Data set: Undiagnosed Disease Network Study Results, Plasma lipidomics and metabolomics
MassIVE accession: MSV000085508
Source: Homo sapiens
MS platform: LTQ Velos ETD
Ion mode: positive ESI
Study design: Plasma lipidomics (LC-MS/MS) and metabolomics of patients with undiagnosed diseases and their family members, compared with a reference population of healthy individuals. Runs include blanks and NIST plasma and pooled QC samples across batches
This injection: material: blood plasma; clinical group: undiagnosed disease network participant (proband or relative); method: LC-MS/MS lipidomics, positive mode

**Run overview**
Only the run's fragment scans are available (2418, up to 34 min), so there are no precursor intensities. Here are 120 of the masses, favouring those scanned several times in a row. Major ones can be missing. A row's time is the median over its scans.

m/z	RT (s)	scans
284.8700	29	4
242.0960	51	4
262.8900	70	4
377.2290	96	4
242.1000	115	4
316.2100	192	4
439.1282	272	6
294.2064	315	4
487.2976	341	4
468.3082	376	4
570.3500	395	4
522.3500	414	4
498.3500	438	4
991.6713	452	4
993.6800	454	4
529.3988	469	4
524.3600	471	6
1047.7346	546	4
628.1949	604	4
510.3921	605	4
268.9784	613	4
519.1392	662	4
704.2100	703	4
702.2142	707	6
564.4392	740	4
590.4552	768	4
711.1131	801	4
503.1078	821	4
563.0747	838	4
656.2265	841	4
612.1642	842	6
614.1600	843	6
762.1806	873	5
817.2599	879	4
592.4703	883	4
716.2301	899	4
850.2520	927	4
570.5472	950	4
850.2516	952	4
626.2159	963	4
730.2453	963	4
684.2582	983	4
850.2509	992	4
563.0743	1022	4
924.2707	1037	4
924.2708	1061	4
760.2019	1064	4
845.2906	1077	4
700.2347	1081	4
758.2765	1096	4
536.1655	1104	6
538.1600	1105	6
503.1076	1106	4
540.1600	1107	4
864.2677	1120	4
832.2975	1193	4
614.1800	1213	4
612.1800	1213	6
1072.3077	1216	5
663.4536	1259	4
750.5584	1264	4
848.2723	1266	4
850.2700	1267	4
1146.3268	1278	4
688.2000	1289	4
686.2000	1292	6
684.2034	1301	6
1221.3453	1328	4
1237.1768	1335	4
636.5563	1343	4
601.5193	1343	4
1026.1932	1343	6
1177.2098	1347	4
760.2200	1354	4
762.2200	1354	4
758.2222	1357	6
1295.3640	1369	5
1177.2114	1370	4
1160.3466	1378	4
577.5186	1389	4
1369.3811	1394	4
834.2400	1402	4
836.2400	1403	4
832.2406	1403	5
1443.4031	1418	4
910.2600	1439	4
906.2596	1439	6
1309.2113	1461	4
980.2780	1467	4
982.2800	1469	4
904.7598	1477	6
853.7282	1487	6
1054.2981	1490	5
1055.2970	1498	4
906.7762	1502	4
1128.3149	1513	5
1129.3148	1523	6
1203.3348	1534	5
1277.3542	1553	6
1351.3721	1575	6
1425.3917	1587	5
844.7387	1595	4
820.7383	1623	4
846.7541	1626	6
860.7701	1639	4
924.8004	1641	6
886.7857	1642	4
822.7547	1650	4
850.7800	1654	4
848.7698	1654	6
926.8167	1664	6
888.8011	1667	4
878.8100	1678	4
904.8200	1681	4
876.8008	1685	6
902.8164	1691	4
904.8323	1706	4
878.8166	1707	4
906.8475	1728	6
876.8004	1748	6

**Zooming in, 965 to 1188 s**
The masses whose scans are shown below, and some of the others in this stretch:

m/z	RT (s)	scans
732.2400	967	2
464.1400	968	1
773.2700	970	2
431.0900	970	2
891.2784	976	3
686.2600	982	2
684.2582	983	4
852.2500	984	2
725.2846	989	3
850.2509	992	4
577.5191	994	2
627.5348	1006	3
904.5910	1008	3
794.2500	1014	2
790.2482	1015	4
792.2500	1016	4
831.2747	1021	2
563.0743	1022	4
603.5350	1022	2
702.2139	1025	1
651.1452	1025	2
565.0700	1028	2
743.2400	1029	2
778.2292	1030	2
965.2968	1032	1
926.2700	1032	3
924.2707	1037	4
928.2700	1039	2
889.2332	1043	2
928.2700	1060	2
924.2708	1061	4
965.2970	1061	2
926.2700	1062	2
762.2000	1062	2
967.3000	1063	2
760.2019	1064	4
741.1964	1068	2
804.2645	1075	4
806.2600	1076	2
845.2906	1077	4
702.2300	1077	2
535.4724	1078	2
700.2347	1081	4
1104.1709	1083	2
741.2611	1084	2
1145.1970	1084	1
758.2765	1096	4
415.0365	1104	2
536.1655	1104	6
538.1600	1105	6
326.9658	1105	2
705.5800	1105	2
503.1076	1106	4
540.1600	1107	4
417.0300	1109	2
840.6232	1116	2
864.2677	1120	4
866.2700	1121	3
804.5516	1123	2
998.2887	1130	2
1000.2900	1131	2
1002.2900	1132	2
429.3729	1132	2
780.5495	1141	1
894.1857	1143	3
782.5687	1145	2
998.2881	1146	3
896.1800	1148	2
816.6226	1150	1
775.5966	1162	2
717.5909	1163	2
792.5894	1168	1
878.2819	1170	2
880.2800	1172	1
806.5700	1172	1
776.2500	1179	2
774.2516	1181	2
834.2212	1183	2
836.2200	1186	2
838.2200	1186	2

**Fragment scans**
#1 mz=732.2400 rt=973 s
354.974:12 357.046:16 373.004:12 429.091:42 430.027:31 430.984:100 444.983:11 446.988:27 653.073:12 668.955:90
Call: Reads as siloxane background ion. A better scan would help confirm this.

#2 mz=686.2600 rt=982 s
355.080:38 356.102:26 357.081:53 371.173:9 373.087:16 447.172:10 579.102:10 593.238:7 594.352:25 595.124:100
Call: Reads as siloxane background ion. A better scan would help confirm this.

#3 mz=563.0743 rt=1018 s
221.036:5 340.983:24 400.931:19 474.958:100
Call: Reads as siloxane background ion. A better scan would help confirm this.

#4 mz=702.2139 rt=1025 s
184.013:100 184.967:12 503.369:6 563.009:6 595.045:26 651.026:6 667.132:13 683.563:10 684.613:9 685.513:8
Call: Ranked ion formulas (unconfirmed): C30H35F3N3O13+ 0.99. Top candidate: [M+H]+ of C30H34F3N3O13.

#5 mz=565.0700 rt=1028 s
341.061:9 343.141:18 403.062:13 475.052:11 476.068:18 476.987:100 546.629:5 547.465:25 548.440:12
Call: Reads as siloxane background ion. A better scan would help confirm this.

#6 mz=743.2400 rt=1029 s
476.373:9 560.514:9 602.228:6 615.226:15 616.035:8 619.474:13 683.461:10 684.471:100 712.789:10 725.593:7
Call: Ion formula probably C33H43O19+. Much of the strong signal is not assigned to this ion.

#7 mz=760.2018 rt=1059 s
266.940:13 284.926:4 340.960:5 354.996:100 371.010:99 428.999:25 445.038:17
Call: Reads as siloxane background ion. A better scan would help confirm this.

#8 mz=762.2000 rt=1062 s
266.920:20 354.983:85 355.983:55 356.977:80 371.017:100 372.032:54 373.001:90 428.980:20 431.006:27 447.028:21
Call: Reads as siloxane background ion. A better scan would help confirm this.

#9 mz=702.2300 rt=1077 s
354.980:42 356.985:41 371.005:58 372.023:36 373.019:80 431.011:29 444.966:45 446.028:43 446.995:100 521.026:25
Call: Reads as siloxane background ion. A better scan would help confirm this.

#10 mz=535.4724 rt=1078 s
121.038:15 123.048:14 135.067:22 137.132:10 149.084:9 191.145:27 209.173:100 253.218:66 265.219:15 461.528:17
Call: Ion formula probably C34H63O4+. A better scan would help confirm this. Much of the strong signal is not assigned to this ion.

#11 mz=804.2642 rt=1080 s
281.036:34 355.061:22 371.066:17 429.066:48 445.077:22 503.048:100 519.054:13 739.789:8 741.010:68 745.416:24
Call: Reads as siloxane background ion. A better scan would help confirm this.

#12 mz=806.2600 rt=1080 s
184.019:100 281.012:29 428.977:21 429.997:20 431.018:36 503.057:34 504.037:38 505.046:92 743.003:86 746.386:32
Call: Reads as siloxane background ion. A better scan would help confirm this.

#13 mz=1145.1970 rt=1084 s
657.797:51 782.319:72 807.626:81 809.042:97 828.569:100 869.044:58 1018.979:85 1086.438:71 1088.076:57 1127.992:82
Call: Ion formula probably C60H41O24+. Much of the strong signal is not assigned to this ion.

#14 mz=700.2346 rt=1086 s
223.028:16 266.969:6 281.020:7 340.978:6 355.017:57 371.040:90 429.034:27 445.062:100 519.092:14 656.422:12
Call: Reads as siloxane background ion. A better scan would help confirm this.

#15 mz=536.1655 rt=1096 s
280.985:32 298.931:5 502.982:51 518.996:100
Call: Reads as siloxane background ion. A better scan would help confirm this.

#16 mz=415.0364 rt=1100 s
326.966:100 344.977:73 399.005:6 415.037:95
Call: Reads as inorganic or metal-containing ion.

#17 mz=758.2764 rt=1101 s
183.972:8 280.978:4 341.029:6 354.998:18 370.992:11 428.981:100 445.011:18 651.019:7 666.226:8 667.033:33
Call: Reads as siloxane background ion. A better scan would help confirm this.

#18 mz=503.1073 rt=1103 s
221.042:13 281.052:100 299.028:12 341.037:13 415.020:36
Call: Reads as siloxane background ion. A better scan would help confirm this.

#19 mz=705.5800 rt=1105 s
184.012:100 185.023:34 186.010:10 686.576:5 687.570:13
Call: Ion formula probably C40H82O7P+. A better scan would help confirm this.
Fragment ions: 687.570 = C40H80O6P+ loss of H2O

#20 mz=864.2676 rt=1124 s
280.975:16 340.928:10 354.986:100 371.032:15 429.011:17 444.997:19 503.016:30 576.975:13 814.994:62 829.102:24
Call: Reads as siloxane background ion. A better scan would help confirm this.

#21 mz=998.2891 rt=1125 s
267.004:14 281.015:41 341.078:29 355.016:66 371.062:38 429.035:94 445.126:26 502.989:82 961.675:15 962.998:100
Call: Reads as siloxane background ion. A better scan would help confirm this.

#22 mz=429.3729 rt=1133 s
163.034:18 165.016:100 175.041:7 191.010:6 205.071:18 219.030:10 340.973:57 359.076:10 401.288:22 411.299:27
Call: The ion is C29H49O2+. A better scan would help confirm this. Much of the strong signal is not assigned to this ion.

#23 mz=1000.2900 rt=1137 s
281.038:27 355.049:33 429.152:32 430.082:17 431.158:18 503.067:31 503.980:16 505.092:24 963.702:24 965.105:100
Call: Reads as siloxane background ion. A better scan would help confirm this.

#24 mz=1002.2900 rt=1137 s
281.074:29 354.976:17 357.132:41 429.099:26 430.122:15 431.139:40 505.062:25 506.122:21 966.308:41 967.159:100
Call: Reads as siloxane background ion. A better scan would help confirm this.

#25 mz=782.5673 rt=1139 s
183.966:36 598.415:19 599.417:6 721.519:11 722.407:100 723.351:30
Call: Ion formula probably C44H81NO8P+. Much of the strong signal is not assigned to this ion.

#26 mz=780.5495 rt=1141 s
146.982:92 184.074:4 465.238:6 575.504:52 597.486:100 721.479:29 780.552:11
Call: Ion C42H80NNaO8P+, likely [M+Na]+ of C42H80NO8P; structure open. Likely class: Glycerophospholipids.
Fragment ions: 146.982 = C2H5NaO4P+; 465.238 = C23H39NaO6P+; 721.479 = C39H71NaO8P+ loss of C3H9N; 780.552 = precursor

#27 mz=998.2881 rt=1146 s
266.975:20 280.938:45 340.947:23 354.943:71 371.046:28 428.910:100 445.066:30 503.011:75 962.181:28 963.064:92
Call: Reads as siloxane background ion. A better scan would help confirm this.

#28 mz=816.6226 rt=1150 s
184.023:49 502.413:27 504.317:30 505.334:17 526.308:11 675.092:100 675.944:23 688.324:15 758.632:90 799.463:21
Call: Ion formula probably C44H87N3O8P+. This ion alone may not settle the call.

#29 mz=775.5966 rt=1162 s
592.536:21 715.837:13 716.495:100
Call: Ion formula probably C42H84N2O8P+. Much of the strong signal is not assigned to this ion.

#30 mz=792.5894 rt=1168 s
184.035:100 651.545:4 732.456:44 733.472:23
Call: Ion formula probably C46H83NO7P+.

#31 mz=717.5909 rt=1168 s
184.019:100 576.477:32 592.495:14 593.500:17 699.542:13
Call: Ion formula probably C40H82N2O6P+. A better scan would help confirm this.

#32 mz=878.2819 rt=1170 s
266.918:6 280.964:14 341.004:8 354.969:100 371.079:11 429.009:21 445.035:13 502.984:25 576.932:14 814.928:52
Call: Reads as siloxane background ion. A better scan would help confirm this.

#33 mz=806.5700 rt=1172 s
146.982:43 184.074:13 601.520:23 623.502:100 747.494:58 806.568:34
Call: Likely the lipid PC 36:3 (C44H82NO8P, [M+Na]+).
Fragment ions: 146.982 = C2H5NaO4P+; 747.494 = C41H73NaO8P+ loss of C3H9N; 806.568 = precursor

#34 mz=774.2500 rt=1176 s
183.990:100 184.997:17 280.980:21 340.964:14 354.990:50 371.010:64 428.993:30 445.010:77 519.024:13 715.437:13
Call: Reads as siloxane background ion. A better scan would help confirm this.

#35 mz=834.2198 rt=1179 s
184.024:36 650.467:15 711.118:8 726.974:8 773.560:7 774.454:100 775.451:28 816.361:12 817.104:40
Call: Reads as siloxane background ion. A better scan would help confirm this.

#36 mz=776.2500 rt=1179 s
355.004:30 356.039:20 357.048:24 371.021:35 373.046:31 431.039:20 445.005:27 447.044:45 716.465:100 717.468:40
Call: Reads as siloxane background ion. A better scan would help confirm this.

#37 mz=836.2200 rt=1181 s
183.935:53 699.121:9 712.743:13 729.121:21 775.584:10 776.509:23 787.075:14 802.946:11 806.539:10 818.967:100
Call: Reads as siloxane background ion. A better scan would help confirm this.

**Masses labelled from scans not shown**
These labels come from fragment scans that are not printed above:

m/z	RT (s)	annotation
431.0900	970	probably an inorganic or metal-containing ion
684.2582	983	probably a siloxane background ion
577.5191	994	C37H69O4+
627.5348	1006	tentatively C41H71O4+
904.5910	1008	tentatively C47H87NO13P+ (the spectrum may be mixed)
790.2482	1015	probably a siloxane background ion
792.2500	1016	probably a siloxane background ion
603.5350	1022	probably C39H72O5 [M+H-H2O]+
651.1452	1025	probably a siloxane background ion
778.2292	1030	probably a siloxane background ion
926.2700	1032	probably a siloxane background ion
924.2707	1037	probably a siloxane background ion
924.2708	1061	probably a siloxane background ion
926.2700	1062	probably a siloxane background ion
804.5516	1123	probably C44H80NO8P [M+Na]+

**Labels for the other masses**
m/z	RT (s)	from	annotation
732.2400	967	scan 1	probably a siloxane background ion
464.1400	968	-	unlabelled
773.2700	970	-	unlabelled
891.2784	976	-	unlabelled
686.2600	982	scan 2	probably a siloxane background ion
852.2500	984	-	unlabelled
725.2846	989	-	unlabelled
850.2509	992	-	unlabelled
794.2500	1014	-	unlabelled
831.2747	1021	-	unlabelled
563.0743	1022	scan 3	probably a siloxane background ion
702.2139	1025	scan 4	unlabelled
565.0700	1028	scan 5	probably a siloxane background ion
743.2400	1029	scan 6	tentatively C33H43O19+ (the spectrum may be mixed)
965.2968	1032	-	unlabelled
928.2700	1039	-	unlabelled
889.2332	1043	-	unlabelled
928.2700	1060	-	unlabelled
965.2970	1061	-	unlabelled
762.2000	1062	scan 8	probably a siloxane background ion
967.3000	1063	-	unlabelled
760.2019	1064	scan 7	probably a siloxane background ion
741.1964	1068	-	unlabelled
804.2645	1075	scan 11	probably a siloxane background ion
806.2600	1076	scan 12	probably a siloxane background ion
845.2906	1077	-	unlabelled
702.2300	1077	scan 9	probably a siloxane background ion
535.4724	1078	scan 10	tentatively C34H63O4+ (the spectrum may be mixed)
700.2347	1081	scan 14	probably a siloxane background ion
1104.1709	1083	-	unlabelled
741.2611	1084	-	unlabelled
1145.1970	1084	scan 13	tentatively C60H41O24+ (the spectrum may be mixed)
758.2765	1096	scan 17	probably a siloxane background ion
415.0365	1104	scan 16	probably an inorganic or metal-containing ion
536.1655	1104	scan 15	probably a siloxane background ion
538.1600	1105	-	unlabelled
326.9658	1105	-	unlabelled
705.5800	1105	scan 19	tentatively C40H82O7P+
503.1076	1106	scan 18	probably a siloxane background ion
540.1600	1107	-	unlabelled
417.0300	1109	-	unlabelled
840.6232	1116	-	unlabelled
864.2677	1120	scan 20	probably a siloxane background ion
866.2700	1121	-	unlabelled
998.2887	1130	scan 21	probably a siloxane background ion
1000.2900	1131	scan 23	probably a siloxane background ion
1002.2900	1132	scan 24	probably a siloxane background ion
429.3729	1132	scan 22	probably C29H49O2+ (the spectrum may be mixed)
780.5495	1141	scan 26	probably C42H80NO8P [M+Na]+
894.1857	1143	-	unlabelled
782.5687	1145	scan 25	tentatively C44H81NO8P+ (the spectrum may be mixed)
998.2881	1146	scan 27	probably a siloxane background ion
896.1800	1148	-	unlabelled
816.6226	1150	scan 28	tentatively C44H87N3O8P+
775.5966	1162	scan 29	tentatively C42H84N2O8P+ (the spectrum may be mixed)
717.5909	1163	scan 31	tentatively C40H82N2O6P+
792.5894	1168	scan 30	tentatively C46H83NO7P+
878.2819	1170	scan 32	probably a siloxane background ion
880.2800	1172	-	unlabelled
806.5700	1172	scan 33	likely PC 36:3, C44H82NO8P [M+Na]+
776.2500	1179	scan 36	probably a siloxane background ion
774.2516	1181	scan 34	probably a siloxane background ion
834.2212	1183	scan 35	probably a siloxane background ion
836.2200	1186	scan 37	probably a siloxane background ion
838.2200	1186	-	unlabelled